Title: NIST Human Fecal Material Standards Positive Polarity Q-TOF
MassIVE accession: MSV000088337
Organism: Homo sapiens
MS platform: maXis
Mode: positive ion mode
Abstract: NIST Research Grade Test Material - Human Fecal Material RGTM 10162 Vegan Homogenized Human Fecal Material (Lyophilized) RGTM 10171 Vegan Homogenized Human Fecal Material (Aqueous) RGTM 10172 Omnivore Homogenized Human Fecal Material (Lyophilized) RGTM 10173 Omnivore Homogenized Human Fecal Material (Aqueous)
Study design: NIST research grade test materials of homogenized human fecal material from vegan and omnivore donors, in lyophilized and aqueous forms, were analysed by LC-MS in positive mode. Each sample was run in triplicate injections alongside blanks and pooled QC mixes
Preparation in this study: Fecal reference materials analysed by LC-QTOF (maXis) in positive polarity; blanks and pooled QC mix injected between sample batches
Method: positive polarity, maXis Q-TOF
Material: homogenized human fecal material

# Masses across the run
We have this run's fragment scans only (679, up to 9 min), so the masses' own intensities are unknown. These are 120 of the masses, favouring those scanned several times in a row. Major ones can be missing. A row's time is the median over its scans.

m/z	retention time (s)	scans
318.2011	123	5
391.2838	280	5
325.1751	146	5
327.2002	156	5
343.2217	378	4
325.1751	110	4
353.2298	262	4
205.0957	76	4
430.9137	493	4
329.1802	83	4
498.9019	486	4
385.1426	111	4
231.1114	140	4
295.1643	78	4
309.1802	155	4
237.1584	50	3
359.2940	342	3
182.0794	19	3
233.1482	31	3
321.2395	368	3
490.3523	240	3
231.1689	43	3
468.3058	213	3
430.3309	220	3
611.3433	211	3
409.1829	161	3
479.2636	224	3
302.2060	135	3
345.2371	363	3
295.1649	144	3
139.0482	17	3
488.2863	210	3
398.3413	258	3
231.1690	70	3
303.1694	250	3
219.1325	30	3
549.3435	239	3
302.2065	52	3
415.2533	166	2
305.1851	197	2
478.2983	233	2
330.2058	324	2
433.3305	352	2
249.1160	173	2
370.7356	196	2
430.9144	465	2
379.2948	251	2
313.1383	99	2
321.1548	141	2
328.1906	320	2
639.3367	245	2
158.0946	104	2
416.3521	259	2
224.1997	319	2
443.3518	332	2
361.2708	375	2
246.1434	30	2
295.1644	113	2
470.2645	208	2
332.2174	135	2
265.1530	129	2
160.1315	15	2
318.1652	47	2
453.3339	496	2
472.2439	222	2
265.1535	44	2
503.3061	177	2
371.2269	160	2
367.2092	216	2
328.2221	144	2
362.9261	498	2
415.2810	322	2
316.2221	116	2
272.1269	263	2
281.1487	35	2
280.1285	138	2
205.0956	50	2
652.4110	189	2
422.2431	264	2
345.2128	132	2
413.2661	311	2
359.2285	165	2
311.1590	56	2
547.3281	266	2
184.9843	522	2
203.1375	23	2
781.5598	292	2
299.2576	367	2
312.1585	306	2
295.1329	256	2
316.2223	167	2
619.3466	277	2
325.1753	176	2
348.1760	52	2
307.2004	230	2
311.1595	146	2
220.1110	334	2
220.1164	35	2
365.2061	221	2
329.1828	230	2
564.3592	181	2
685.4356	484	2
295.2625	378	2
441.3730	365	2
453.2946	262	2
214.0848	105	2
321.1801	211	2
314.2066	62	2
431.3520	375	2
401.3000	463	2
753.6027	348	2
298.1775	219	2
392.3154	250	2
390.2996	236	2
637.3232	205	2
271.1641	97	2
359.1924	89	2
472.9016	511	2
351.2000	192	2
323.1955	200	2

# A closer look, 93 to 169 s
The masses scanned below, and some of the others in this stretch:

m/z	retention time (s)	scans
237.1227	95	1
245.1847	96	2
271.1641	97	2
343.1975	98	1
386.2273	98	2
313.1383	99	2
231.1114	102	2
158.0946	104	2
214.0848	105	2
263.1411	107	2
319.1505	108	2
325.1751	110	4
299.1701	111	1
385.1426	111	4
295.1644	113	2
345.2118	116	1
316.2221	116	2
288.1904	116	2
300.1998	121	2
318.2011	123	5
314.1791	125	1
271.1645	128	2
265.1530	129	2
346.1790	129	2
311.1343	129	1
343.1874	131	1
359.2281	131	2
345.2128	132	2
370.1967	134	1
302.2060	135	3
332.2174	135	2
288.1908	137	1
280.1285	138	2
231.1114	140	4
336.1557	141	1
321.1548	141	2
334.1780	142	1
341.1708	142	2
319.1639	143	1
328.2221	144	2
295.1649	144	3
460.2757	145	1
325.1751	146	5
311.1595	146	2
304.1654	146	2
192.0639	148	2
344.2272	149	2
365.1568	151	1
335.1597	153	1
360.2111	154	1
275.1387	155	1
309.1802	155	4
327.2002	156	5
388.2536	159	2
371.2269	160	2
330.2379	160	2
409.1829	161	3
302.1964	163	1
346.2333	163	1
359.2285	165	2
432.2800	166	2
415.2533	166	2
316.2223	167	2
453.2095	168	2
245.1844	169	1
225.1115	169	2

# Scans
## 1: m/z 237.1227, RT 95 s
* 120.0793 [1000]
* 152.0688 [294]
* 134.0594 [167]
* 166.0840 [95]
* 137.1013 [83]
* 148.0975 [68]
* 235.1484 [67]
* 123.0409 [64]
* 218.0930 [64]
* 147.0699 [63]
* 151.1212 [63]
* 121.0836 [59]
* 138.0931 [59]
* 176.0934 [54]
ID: Likely formula C12H16N2O3 ([M+H]+, ion C12H17N2O3+).
Peaks:
120.0793: C8H10N+
134.0594: C8H8NO+
151.1212: C9H15N2+
152.0688: C8H10NO2+
166.0840: C9H12NO2+

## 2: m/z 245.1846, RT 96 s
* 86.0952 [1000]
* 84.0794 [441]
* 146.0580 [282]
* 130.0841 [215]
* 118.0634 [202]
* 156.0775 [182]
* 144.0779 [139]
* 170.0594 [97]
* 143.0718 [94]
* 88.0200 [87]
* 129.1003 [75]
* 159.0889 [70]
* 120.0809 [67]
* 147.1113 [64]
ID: Likely formula C12H24N2O3 ([M+H]+, ion C12H25N2O3+).
Peaks:
84.0794: C5H10N+
86.0952: C5H12N+
118.0634: C8H8N+
120.0809: C8H10N+
129.1003: C6H13N2O+
130.0841: C6H12NO2+
147.1113: C6H15N2O2+

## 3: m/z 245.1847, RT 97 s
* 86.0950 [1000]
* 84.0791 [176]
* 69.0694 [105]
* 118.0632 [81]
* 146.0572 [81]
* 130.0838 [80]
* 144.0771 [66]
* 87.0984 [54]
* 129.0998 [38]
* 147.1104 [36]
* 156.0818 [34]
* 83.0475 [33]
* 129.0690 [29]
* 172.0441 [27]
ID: Tentatively Leucylleucine, CC(C)CC(N)C(=O)NC(CC(C)C)C(=O)O or a related isomer (C12H24N2O3, [M+H]+). Class: Carboxylic acids and derivatives.
Peaks:
69.0694: C5H9+
84.0791: C5H10N+
86.0950: C5H12N+
118.0632: C8H8N+
130.0838: C6H12NO2+
Structure candidates for C12H24N2O3 [M+H]+, most likely first:
Leucylleucine, CC(C)CC(N)C(=O)NC(CC(C)C)C(=O)O, p=10%
Isoleucylisoleucine, CCC(C)C(N)C(=O)NC(C(=O)O)C(C)CC, p=6%
H-Leu-Ile-OH, CCC(C)C(NC(=O)C(N)CC(C)C)C(=O)O, p=6%
H-Ile-Leu-OH, CCC(C)C(N)C(=O)NC(CC(C)C)C(=O)O, p=3%
none of these, p=75%

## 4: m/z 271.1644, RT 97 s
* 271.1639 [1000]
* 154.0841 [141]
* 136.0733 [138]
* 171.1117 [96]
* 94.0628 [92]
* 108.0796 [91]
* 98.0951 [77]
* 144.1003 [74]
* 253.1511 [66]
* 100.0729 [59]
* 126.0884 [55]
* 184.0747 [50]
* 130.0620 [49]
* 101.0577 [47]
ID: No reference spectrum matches. Ranked ion formulas (unconfirmed): C13H23N2O4+, score 0.89. The first would be C13H22N2O4 as [M+H]+. Assuming C13H23N2O4+: fragments: 253.1511 C13H21N2O3+, 171.1117 C8H15N2O2+, 154.0841 C8H12NO2+, 144.1003 C7H14NO2+, 136.0733 C8H10NO+, 108.0796 C7H10N+, 101.0577 C5H9O2+, 98.0951 C6H12N+, 94.0628 C6H8N+. Losses from the precursor: H2O to 253.1511.

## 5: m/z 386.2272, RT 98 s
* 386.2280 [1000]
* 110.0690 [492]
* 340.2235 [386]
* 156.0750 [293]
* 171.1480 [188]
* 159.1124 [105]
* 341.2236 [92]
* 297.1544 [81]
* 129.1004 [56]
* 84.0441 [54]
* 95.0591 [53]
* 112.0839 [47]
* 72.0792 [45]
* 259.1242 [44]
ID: Tentative composition C18H32N3O6+. A better scan would help confirm this.
Peaks:
72.0792: C4H10N+
84.0441: C4H6NO+
95.0591: C5H7N2+
110.0690: C5H8N3+
129.1004: C6H13N2O+
156.0750: C6H10N3O2+
159.1124: C7H15N2O2+
171.1480: C9H19N2O+
259.1242: C11H19N2O5+
386.2280: C18H32N3O6+ (precursor)

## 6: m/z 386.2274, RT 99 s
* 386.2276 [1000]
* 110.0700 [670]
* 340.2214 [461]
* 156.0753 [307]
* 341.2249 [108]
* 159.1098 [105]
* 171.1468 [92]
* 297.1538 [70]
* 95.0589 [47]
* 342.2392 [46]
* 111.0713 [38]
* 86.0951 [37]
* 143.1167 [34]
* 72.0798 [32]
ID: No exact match. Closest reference: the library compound, CCCCCC(C)NC(Cc1cnc[nH]1)C(=O)O ([M+H]+ 254.1863), shifted by +132.0423 (+C5H8O4). 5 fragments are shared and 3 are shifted. Formula C18H31N3O6, [M+H]+. Treat the relationship as a lead only.
Peaks:
95.0589: C5H7N2+
110.0700: C5H8N3+
156.0753: C6H10N3O2+
340.2214: C17H30N3O4+
386.2276: C18H32N3O6+ (precursor)

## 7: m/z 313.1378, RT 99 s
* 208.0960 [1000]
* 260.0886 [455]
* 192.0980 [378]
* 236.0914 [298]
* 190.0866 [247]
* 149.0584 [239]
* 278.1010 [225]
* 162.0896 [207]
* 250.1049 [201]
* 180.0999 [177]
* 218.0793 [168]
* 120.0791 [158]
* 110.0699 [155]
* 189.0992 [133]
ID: Tentative composition C14H21N2O6+. The call may need more than this one scan.
Peaks:
120.0791: C8H10N+
149.0584: C9H9O2+
162.0896: C10H12NO+
180.0999: C10H14NO2+
189.0992: C11H13N2O+
208.0960: C11H14NO3+
218.0793: C12H12NO3+
250.1049: C13H16NO4+
260.0886: C14H14NO4+
278.1010: C14H16NO5+

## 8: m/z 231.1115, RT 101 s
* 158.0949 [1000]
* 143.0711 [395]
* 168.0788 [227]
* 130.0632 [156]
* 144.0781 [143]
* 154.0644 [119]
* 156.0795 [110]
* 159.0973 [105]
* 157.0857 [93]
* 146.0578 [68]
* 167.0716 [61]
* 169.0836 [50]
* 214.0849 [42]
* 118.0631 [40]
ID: [M+H]+ of Tetrahydroharman-3-carboxylic acid (C13H14N2O2); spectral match. CC1NC(C(=O)O)Cc2c1[nH]c1ccccc21. Compound class: Harmala alkaloids.
Peaks:
118.0631: C8H8N+
130.0632: C9H8N+ indolylmethyl (quinolinium)
144.0781: C10H10N+
146.0578: C9H8NO+
154.0644: C11H8N+
156.0795: C11H10N+
158.0949: C11H12N+
168.0788: C12H10N+
214.0849: C13H12NO2+

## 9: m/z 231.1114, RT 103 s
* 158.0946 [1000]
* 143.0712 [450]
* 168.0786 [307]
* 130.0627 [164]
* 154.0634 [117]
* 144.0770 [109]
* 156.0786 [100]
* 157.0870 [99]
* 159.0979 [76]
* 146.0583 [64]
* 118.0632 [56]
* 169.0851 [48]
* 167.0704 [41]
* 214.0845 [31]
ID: Neutral formula C13H14N2O2 ([M+H]+); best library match Tetrahydroharman-3-carboxylic acid, SMILES CC1NC(C(=O)O)Cc2c1[nH]c1ccccc21. (Alkaloids and derivatives > Harmala alkaloids).
Peaks:
118.0632: C8H8N+
130.0627: C9H8N+ indolylmethyl (quinolinium)
146.0583: C9H8NO+
154.0634: C11H8N+
156.0786: C11H10N+
158.0946: C11H12N+
168.0786: C12H10N+
214.0845: C13H12NO2+

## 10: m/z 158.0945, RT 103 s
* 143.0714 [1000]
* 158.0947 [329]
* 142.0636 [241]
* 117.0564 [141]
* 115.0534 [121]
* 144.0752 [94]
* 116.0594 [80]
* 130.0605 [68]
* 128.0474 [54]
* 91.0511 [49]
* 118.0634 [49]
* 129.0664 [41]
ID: Ion formula C11H12N+; adduct and structure open. May be an in-source fragment.
Peaks:
115.0534: C9H7+
118.0634: C8H8N+
128.0474: C9H6N+
142.0636: C10H8N+
158.0947: C11H12N+ (precursor)

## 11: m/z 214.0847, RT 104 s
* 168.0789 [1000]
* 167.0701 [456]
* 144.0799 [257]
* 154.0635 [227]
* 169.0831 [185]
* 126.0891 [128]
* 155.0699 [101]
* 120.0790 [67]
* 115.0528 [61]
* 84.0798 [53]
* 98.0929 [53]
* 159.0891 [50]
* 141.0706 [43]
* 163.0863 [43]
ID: Appears at about the same time as scan 8, and together they fit one molecule, C13H14N2O2, as [M+H]+ there and [M+H-NH3]+ here. That would make the ion C13H12NO2+.
Peaks:
115.0528: C9H7+
144.0799: C10H10N+
154.0635: C11H8N+
168.0789: C12H10N+
Structure candidates for C13H11NO2 [M+H]+, most likely first:
5-(1H-indol-3-yl)penta-2,4-dienoic acid, O=C(O)C=CC=Cc1c[nH]c2ccccc12, p=7%
2-(3H-pyrrolo[1,2-a]indol-3-yl)acetic acid, O=C(O)CC1C=Cn2c1cc1ccccc12, p=5%
none of these, p=88%

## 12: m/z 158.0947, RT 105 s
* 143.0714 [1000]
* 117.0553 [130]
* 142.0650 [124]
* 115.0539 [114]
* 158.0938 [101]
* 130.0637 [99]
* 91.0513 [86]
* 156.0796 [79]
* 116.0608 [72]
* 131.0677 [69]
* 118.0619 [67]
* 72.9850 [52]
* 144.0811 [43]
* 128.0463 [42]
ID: Ion formula C11H12N+; adduct and structure open. May be an in-source fragment.
Peaks:
115.0539: C9H7+
130.0637: C9H8N+
142.0650: C10H8N+
158.0938: C11H12N+ (precursor)

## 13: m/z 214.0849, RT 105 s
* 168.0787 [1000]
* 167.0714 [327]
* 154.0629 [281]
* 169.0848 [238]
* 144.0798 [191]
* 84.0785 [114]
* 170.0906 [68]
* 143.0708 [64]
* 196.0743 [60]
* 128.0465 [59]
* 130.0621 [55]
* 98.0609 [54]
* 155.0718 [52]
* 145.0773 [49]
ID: Elutes with scan 8, and the two masses fit one molecule, C13H14N2O2, as [M+H]+ there and [M+H-NH3]+ here. That would make the ion C13H12NO2+.
Peaks:
144.0798: C10H10N+
154.0629: C11H8N+
168.0787: C12H10N+
196.0743: C13H10NO+
Structure candidates for C13H11NO2 [M+H]+, most likely first:
5-(1H-indol-3-yl)penta-2,4-dienoic acid, O=C(O)C=CC=Cc1c[nH]c2ccccc12, p=7%
2-(3H-pyrrolo[1,2-a]indol-3-yl)acetic acid, O=C(O)CC1C=Cn2c1cc1ccccc12, p=5%
none of these, p=88%

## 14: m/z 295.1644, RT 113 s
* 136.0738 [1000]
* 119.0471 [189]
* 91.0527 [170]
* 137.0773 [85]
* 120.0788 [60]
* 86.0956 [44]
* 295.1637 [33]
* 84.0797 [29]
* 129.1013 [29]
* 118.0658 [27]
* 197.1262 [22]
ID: Tentative: H-Tyr-Leu-OH (C15H22N2O4, [M+H]+), CC(C)CC(NC(=O)C(N)Cc1ccc(O)cc1)C(=O)O, or a close isomer. The isomer H-Tyr-Ile-OH (CCC(C)C(NC(=O)C(N)Cc1ccc(O)cc1)C(=O)O) fits about as well.
Peaks:
86.0956: C5H12N+
91.0527: C7H7+
119.0471: C8H7O+
136.0738: C8H10NO+
295.1637: C15H23N2O4+ (precursor)

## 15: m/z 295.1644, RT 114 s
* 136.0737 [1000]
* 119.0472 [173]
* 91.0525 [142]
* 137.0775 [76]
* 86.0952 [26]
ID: H-Tyr-Leu-OH, CC(C)CC(NC(=O)C(N)Cc1ccc(O)cc1)C(=O)O or a close isomer (C15H22N2O4, [M+H]+). Class: Carboxylic acids and derivatives.
Peaks:
91.0525: C7H7+
119.0472: C8H7O+
136.0737: C8H10NO+
Structure candidates for C15H22N2O4 [M+H]+, most likely first:
H-Tyr-Leu-OH, CC(C)CC(NC(=O)C(N)Cc1ccc(O)cc1)C(=O)O, p=41%
H-Tyr-Ile-OH, CCC(C)C(NC(=O)C(N)Cc1ccc(O)cc1)C(=O)O, p=9%
none of these, p=50%

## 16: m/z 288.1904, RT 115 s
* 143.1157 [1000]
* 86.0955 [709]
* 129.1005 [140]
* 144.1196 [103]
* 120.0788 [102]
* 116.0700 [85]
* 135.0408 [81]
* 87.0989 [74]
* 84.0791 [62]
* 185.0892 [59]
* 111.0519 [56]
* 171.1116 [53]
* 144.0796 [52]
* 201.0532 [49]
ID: Likely formula C13H25N3O4 ([M+H]+, ion C13H26N3O4+).
Peaks:
84.0791: C5H10N+
86.0955: C5H12N+
116.0700: C5H10NO2+
120.0788: C8H10N+
129.1005: C6H13N2O+
143.1157: C7H15N2O+
144.0796: C10H10N+
171.1116: C8H15N2O2+
185.0892: C8H13N2O3+
Structure candidates for C13H25N3O4 [M+H]+, most likely first:
Gly-Ile-Val, CCC(C)C(NC(=O)CN)C(=O)NC(C(=O)O)C(C)C, p=8%
Gly-Leu-Val, CC(C)CC(NC(=O)CN)C(=O)NC(C(=O)O)C(C)C, p=5%
Leu-Gly-Val, CC(C)CC(N)C(=O)NCC(=O)NC(C(=O)O)C(C)C, p=4%
none of these, p=83%

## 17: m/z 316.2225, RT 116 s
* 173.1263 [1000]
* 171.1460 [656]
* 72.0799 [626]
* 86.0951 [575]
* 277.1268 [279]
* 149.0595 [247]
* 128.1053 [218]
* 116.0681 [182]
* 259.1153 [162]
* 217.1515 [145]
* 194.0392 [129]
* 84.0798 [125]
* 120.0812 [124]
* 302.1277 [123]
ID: Likely formula C15H29N3O4 ([M+H]+, ion C15H30N3O4+).
Peaks:
72.0799: C4H10N+
84.0798: C5H10N+
86.0951: C5H12N+
116.0681: C5H10NO2+
128.1053: C7H14NO+
149.0595: C9H9O2+
171.1460: C9H19N2O+
173.1263: C8H17N2O2+
217.1515: C10H21N2O3+

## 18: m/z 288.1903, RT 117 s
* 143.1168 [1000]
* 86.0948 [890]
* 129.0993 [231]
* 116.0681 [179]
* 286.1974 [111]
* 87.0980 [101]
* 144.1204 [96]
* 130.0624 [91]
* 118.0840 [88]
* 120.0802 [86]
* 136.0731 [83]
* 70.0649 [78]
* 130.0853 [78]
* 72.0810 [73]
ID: Likely formula C13H25N3O4 ([M+H]+, ion C13H26N3O4+).
Peaks:
70.0649: C4H8N+
72.0810: C4H10N+
86.0948: C5H12N+
116.0681: C5H10NO2+
118.0840: C5H12NO2+
120.0802: C8H10N+
130.0624: C9H8N+
130.0853: C6H12NO2+
136.0731: C8H10NO+
143.1168: C7H15N2O+
Structure candidates for C13H25N3O4 [M+H]+, most likely first:
Gly-Ile-Val, CCC(C)C(NC(=O)CN)C(=O)NC(C(=O)O)C(C)C, p=8%
Gly-Leu-Val, CC(C)CC(NC(=O)CN)C(=O)NC(C(=O)O)C(C)C, p=5%
Leu-Gly-Val, CC(C)CC(N)C(=O)NCC(=O)NC(C(=O)O)C(C)C, p=4%
none of these, p=83%

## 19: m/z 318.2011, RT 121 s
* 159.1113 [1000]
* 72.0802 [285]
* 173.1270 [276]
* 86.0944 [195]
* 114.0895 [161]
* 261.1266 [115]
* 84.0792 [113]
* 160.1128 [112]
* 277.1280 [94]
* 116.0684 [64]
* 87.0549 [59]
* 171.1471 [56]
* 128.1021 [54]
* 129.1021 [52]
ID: Likely formula C14H27N3O5 ([M+H]+, ion C14H28N3O5+). Class: Carboxylic acids and derivatives.
Peaks:
72.0802: C4H10N+
84.0792: C5H10N+
86.0944: C5H12N+
87.0549: C3H7N2O+
114.0895: C6H12NO+
116.0684: C5H10NO2+
129.1021: C6H13N2O+
159.1113: C7H15N2O2+
171.1471: C9H19N2O+
173.1270: C8H17N2O2+
Structure candidates for C14H27N3O5 [M+H]+, most likely first:
Ser-Val-Leu, CC(C)CC(NC(=O)C(NC(=O)C(N)CO)C(C)C)C(=O)O, p=8%
Ser-Val-Ile, CCC(C)C(NC(=O)C(NC(=O)C(N)CO)C(C)C)C(=O)O, p=5%
Ser-Leu-Val, CC(C)CC(NC(=O)C(N)CO)C(=O)NC(C(=O)O)C(C)C, p=3%
none of these, p=84%

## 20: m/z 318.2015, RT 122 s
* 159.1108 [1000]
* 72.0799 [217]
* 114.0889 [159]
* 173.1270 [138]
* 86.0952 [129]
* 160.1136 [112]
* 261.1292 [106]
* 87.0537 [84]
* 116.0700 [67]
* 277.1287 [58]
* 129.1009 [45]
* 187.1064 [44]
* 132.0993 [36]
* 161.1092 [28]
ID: Likely formula C14H27N3O5 ([M+H]+, ion C14H28N3O5+). Class: Carboxylic acids and derivatives.
Peaks:
72.0799: C4H10N+
86.0952: C5H12N+
87.0537: C3H7N2O+
114.0889: C6H12NO+
116.0700: C5H10NO2+
129.1009: C6H13N2O+
159.1108: C7H15N2O2+
173.1270: C8H17N2O2+
187.1064: C8H15N2O3+
Structure candidates for C14H27N3O5 [M+H]+, most likely first:
Ser-Val-Leu, CC(C)CC(NC(=O)C(NC(=O)C(N)CO)C(C)C)C(=O)O, p=8%
Ser-Val-Ile, CCC(C)C(NC(=O)C(NC(=O)C(N)CO)C(C)C)C(=O)O, p=5%
Ser-Leu-Val, CC(C)CC(NC(=O)C(N)CO)C(=O)NC(C(=O)O)C(C)C, p=3%
none of these, p=84%

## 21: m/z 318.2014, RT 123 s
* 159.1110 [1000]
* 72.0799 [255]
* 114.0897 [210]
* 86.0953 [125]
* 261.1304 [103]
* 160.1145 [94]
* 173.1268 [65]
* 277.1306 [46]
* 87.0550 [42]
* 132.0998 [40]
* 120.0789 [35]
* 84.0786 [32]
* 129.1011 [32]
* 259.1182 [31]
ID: Likely formula C14H27N3O5 ([M+H]+, ion C14H28N3O5+). Class: Carboxylic acids and derivatives.
Peaks:
72.0799: C4H10N+
86.0953: C5H12N+
87.0550: C3H7N2O+
114.0897: C6H12NO+
132.0998: C6H14NO2+
159.1110: C7H15N2O2+
173.1268: C8H17N2O2+
Structure candidates for C14H27N3O5 [M+H]+, most likely first:
Ser-Val-Leu, CC(C)CC(NC(=O)C(NC(=O)C(N)CO)C(C)C)C(=O)O, p=14%
Ser-Val-Ile, CCC(C)C(NC(=O)C(NC(=O)C(N)CO)C(C)C)C(=O)O, p=7%
none of these, p=79%

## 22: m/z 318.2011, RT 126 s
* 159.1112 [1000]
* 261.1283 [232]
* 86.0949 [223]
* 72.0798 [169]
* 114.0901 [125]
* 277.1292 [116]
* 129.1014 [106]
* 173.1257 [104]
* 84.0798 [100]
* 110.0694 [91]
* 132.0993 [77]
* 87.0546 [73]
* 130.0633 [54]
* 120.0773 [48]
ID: Likely formula C14H27N3O5 ([M+H]+, ion C14H28N3O5+). Class: Carboxylic acids and derivatives.
Peaks:
72.0798: C4H10N+
84.0798: C5H10N+
86.0949: C5H12N+
87.0546: C3H7N2O+
110.0694: C5H8N3+
114.0901: C6H12NO+
129.1014: C6H13N2O+
130.0633: C9H8N+
132.0993: C6H14NO2+
159.1112: C7H15N2O2+
173.1257: C8H17N2O2+
Structure candidates for C14H27N3O5 [M+H]+, most likely first:
Ser-Val-Leu, CC(C)CC(NC(=O)C(NC(=O)C(N)CO)C(C)C)C(=O)O, p=13%
Ser-Val-Ile, CCC(C)C(NC(=O)C(NC(=O)C(N)CO)C(C)C)C(=O)O, p=7%
none of these, p=80%

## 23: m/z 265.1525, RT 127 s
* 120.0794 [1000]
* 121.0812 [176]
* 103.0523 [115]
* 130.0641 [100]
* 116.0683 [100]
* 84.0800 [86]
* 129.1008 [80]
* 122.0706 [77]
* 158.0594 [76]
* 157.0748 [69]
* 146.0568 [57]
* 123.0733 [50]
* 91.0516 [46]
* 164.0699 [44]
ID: Likely formula C14H20N2O3 ([M+H]+, ion C14H21N2O3+). Class: Carboxylic acids and derivatives.
Peaks:
84.0800: C5H10N+
103.0523: C8H7+
116.0683: C5H10NO2+
120.0794: C8H10N+
129.1008: C6H13N2O+
130.0641: C9H8N+
164.0699: C9H10NO2+

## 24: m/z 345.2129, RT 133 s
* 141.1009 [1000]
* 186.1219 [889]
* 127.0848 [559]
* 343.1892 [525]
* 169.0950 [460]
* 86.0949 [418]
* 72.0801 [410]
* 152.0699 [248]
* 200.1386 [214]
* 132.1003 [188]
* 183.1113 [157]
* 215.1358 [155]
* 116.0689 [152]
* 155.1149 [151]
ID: Likely formula C15H28N4O5 ([M+H]+, ion C15H29N4O5+).
Peaks:
72.0801: C4H10N+
86.0949: C5H12N+
116.0689: C5H10NO2+
127.0848: C6H11N2O+
132.1003: C6H14NO2+
141.1009: C7H13N2O+
152.0699: C8H10NO2+
155.1149: C8H15N2O+
169.0950: C8H13N2O2+
183.1113: C9H15N2O2+
186.1219: C8H16N3O2+
215.1358: C10H19N2O3+
Structure candidates for C15H28N4O5 [M+H]+, most likely first:
Asn-Val-Leu, CC(C)CC(NC(=O)C(NC(=O)C(N)CC(N)=O)C(C)C)C(=O)O, p=19%
Asn-Val-Ile, CCC(C)C(NC(=O)C(NC(=O)C(N)CC(N)=O)C(C)C)C(=O)O, p=5%
none of these, p=76%

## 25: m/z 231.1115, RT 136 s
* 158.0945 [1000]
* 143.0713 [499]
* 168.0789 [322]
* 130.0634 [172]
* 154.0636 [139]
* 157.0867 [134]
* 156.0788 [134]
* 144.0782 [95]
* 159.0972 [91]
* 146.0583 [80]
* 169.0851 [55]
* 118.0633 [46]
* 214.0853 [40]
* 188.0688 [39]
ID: Tetrahydroharman-3-carboxylic acid, C13H14N2O2, [M+H]+, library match (level 2). SMILES CC1NC(C(=O)O)Cc2c1[nH]c1ccccc21.
Peaks:
118.0633: C8H8N+
130.0634: C9H8N+ indolylmethyl (quinolinium)
144.0782: C10H10N+
146.0583: C9H8NO+
154.0636: C11H8N+
156.0788: C11H10N+
158.0945: C11H12N+
168.0789: C12H10N+
188.0688: C11H10NO2+
214.0853: C13H12NO2+

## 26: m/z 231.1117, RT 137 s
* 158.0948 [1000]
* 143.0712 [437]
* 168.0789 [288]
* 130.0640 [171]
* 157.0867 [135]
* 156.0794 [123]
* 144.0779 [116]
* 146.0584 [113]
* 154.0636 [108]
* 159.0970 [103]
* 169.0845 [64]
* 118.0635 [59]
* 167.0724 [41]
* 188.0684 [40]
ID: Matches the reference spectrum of Tetrahydroharman-3-carboxylic acid. Formula C13H14N2O2, ion [M+H]+, structure CC1NC(C(=O)O)Cc2c1[nH]c1ccccc21. Compound class: Alkaloids and derivatives > Harmala alkaloids.
Peaks:
118.0635: C8H8N+
130.0640: C9H8N+ indolylmethyl (quinolinium)
144.0779: C10H10N+
146.0584: C9H8NO+
154.0636: C11H8N+
156.0794: C11H10N+
158.0948: C11H12N+
168.0789: C12H10N+
188.0684: C11H10NO2+

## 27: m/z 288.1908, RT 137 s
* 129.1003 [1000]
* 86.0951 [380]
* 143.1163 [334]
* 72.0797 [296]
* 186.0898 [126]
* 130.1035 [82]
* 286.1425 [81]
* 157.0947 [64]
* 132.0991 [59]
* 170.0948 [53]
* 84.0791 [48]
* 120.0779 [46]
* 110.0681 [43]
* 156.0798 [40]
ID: Likely formula C13H25N3O4 ([M+H]+, ion C13H26N3O4+). Class: Carboxylic acids and derivatives.
Peaks:
72.0797: C4H10N+
84.0791: C5H10N+
86.0951: C5H12N+
129.1003: C6H13N2O+
132.0991: C6H14NO2+
143.1163: C7H15N2O+
157.0947: C7H13N2O2+
170.0948: C12H12N+
Structure candidates for C13H25N3O4 [M+H]+, most likely first:
Gly-Val-Leu, CC(C)CC(NC(=O)C(NC(=O)CN)C(C)C)C(=O)O, p=32%
Gly-Val-Ile, CCC(C)C(NC(=O)C(NC(=O)CN)C(C)C)C(=O)O, p=7%
none of these, p=61%

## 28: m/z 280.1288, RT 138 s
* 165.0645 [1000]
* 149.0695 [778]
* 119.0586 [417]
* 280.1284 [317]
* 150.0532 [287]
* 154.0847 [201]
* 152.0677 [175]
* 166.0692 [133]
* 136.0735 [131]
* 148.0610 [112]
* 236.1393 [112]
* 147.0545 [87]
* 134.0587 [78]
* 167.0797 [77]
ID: Ion formula C13H18N3O4+; adduct and structure open.
Peaks:
119.0586: C7H7N2+
134.0587: C8H8NO+
136.0735: C8H10NO+
147.0545: C8H7N2O+
149.0695: C8H9N2O+
150.0532: C8H8NO2+
152.0677: C8H10NO2+
154.0847: C8H12NO2+
165.0645: C8H9N2O2+
167.0797: C8H11N2O2+
280.1284: C13H18N3O4+ (precursor)
Structure candidates for C13H17N3O4 [M+H]+, most likely first:
Cc1ncc(CO)c(C=NN2CCCC2C(=O)O)c1O (in silico), p=12%
none of these, p=88%

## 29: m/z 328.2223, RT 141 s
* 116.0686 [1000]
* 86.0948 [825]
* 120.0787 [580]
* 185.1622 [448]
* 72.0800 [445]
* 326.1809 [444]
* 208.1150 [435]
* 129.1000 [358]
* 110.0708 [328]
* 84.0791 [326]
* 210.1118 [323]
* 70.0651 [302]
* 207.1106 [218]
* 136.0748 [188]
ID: Likely formula C16H29N3O4 ([M+H]+, ion C16H30N3O4+).
Peaks:
70.0651: C4H8N+
72.0800: C4H10N+
84.0791: C5H10N+
86.0948: C5H12N+
110.0708: C5H8N3+
116.0686: C5H10NO2+
120.0787: C8H10N+
129.1000: C6H13N2O+
136.0748: C8H10NO+
185.1622: C10H21N2O+
210.1118: C11H16NO3+

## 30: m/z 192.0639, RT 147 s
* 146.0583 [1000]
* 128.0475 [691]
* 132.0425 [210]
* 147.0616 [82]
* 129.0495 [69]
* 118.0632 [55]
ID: Neutral formula C10H9NO3 ([M+H]+); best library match (2-oxo-2,3-dihydro-1H-indol-3-yl)acetic acid, SMILES O=C(O)CC1C(O)=Nc2ccccc21. Alternative with the same formula: 2-oxo-1,2,3,4-tetrahydroquinoline-4-carboxylic acid (O=C1CC(C(=O)O)c2ccccc2N1). (Organoheterocyclic compounds / Indoles and derivatives).
Peaks:
118.0632: C8H8N+
128.0475: C9H6N+
132.0425: C8H6NO+
146.0583: C9H8NO+

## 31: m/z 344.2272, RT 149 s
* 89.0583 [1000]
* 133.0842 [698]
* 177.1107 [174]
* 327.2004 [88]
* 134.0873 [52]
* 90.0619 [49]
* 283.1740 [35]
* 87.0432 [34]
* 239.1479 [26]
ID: C14H30O8, seen as [M+NH4]+; assigned to heptaethylene glycol, OCCOCCOCCOCCOCCOCCOCCO.
Peaks:
89.0583: C4H9O2+
133.0842: C6H13O3+
177.1107: C8H17O4+
327.2004: C14H31O8+
Structure candidates for C14H30O8 [M+NH4]+, most likely first:
heptaethylene glycol, OCCOCCOCCOCCOCCOCCOCCO, p=96%
none of these, p=4%

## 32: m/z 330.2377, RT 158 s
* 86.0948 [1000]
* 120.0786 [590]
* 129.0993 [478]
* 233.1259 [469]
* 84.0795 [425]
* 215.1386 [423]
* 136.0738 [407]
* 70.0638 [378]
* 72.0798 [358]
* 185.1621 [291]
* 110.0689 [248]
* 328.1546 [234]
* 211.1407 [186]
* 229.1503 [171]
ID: Likely formula C16H31N3O4 ([M+H]+, ion C16H32N3O4+).
Peaks:
70.0638: C4H8N+
72.0798: C4H10N+
84.0795: C5H10N+
86.0948: C5H12N+
110.0689: C5H8N3+
120.0786: C8H10N+
136.0738: C8H10NO+
185.1621: C10H21N2O+
211.1407: C11H19N2O2+
229.1503: C11H21N2O3+

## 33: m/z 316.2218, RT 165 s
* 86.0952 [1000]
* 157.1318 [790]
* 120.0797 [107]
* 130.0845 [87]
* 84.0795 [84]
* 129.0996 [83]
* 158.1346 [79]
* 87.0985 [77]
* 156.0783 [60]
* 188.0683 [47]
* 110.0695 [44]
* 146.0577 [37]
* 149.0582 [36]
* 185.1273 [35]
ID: Likely formula C15H29N3O4 ([M+H]+, ion C15H30N3O4+).
Peaks:
84.0795: C5H10N+
86.0952: C5H12N+
110.0695: C5H8N3+
120.0797: C8H10N+
129.0996: C6H13N2O+
130.0845: C6H12NO2+
156.0783: C11H10N+
157.1318: C8H17N2O+
Structure candidates for C15H29N3O4 [M+H]+, most likely first:
Ala-Ile-Ile, CCC(C)C(NC(=O)C(NC(=O)C(C)N)C(C)CC)C(=O)O, p=8%
Ala-Ile-Leu, CCC(C)C(NC(=O)C(C)N)C(=O)NC(CC(C)C)C(=O)O, p=6%
Ala-Leu-Ile, CCC(C)C(NC(=O)C(CC(C)C)NC(=O)C(C)N)C(=O)O, p=5%
Ala-Leu-Leu, CC(C)CC(NC(=O)C(CC(C)C)NC(=O)C(C)N)C(=O)O, p=3%
none of these, p=78%

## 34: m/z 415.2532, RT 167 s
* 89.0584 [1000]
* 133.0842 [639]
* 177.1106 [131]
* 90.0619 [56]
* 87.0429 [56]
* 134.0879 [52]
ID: Tentative: Nonaethylene glycol (C18H38O10, [M+H]+), OCCOCCOCCOCCOCCOCCOCCOCCOCCO, or a close isomer.
Peaks:
87.0429: C4H7O2+
89.0584: C4H9O2+
133.0842: C6H13O3+
177.1106: C8H17O4+

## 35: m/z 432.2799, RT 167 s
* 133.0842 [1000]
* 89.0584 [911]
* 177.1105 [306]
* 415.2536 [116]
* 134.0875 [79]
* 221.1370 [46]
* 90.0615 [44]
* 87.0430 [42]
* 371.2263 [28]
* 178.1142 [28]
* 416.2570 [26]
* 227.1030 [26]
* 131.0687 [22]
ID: Comes out with scan 34, and together they fit one molecule, C18H38O10, as [M+H]+ there and [M+NH4]+ here. [M+NH4]+ of C18H38O10, probably Nonaethylene glycol, OCCOCCOCCOCCOCCOCCOCCOCCOCCO. Class: Organooxygen compounds.
Peaks:
87.0430: C4H7O2+
89.0584: C4H9O2+
133.0842: C6H13O3+
177.1105: C8H17O4+
221.1370: C10H21O5+
Structure candidates for C18H38O10 [M+NH4]+, most likely first:
Nonaethylene glycol, OCCOCCOCCOCCOCCOCCOCCOCCOCCO, p=88%
none of these, p=12%

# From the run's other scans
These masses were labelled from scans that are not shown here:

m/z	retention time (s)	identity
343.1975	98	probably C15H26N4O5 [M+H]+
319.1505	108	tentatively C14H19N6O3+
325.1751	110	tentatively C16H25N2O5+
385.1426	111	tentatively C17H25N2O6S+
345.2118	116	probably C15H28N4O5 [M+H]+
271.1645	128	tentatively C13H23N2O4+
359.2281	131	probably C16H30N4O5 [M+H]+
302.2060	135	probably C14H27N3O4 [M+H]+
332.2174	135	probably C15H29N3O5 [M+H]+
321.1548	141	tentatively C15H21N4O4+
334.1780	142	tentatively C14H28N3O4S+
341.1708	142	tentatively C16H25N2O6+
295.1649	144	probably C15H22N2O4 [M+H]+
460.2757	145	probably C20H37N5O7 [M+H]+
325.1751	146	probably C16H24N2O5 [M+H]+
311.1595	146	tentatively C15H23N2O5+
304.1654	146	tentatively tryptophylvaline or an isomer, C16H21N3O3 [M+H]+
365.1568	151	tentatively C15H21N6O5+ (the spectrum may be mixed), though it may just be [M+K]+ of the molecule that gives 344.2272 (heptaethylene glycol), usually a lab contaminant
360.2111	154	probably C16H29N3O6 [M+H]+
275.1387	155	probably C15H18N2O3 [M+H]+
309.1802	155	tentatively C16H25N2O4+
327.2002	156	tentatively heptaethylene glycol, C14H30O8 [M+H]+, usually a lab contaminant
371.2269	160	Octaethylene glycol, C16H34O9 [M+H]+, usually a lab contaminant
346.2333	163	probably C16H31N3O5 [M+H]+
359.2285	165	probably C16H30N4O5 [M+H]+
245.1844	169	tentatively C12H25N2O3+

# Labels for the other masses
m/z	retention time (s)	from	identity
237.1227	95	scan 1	probably C12H16N2O3 [M+H]+
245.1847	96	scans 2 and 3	tentatively Leucylleucine or an isomer, C12H24N2O3 [M+H]+
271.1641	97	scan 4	unknown
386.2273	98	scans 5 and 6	probably C18H31N3O6 [M+H]+
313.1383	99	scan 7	tentatively C14H21N2O6+
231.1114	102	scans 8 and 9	putatively Tetrahydroharman-3-carboxylic acid, C13H14N2O2 [M+H]+
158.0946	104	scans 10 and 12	C11H12N+
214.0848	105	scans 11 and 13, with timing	probably [M+H-NH3]+ of the molecule that gives 231.1114 (putatively Tetrahydroharman-3-carboxylic acid)
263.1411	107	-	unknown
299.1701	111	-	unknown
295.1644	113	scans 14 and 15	H-Tyr-Leu-OH or an isomer, C15H22N2O4 [M+H]+
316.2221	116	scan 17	probably C15H29N3O4 [M+H]+
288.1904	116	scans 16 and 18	probably C13H25N3O4 [M+H]+
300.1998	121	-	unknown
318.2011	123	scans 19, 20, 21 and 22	probably C14H27N3O5 [M+H]+
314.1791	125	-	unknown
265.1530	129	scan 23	probably C14H20N2O3 [M+H]+
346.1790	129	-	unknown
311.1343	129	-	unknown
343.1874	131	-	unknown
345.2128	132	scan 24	probably C15H28N4O5 [M+H]+
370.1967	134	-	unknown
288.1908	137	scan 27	probably C13H25N3O4 [M+H]+
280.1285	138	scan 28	C13H18N3O4+
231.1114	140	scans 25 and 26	putatively Tetrahydroharman-3-carboxylic acid, C13H14N2O2 [M+H]+
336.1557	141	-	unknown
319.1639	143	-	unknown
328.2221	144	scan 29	probably C16H29N3O4 [M+H]+
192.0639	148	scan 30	putatively (2-oxo-2,3-dihydro-1H-indol-3-yl)acetic acid or an isomer, C10H9NO3 [M+H]+
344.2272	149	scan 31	heptaethylene glycol, C14H30O8 [M+NH4]+, usually a lab contaminant
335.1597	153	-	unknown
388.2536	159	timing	probably [M+NH4]+ of the molecule that gives 371.2269 (Octaethylene glycol), usually a lab contaminant
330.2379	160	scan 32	probably C16H31N3O4 [M+H]+
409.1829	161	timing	probably [M+K]+ of the molecule that gives 371.2269 (Octaethylene glycol), usually a lab contaminant
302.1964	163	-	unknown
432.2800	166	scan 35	likely Nonaethylene glycol, C18H38O10 [M+NH4]+, usually a lab contaminant
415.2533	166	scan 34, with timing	probably [M+H]+ of the molecule that gives 432.2800 (likely Nonaethylene glycol), usually a lab contaminant
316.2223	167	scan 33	probably C15H29N3O4 [M+H]+
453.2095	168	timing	probably [M+K]+ of the molecule that gives 432.2800 (likely Nonaethylene glycol), usually a lab contaminant
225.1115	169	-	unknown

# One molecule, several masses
- At 102 s, 2 masses probably come from one molecule, putatively Tetrahydroharman-3-carboxylic acid (C13H14N2O2): 231.1114 [M+H]+ and 214.0848 [M+H-NH3]+.
- At 160 s, 3 masses probably come from one molecule, Octaethylene glycol (C16H34O9), usually a lab contaminant: 371.2269 [M+H]+, 388.2536 [M+NH4]+ and 409.1829 [M+K]+.
- At 166 s, 3 masses probably come from one molecule, likely Nonaethylene glycol (C18H38O10), usually a lab contaminant: 432.2800 [M+NH4]+, 415.2533 [M+H]+ and 453.2095 [M+K]+.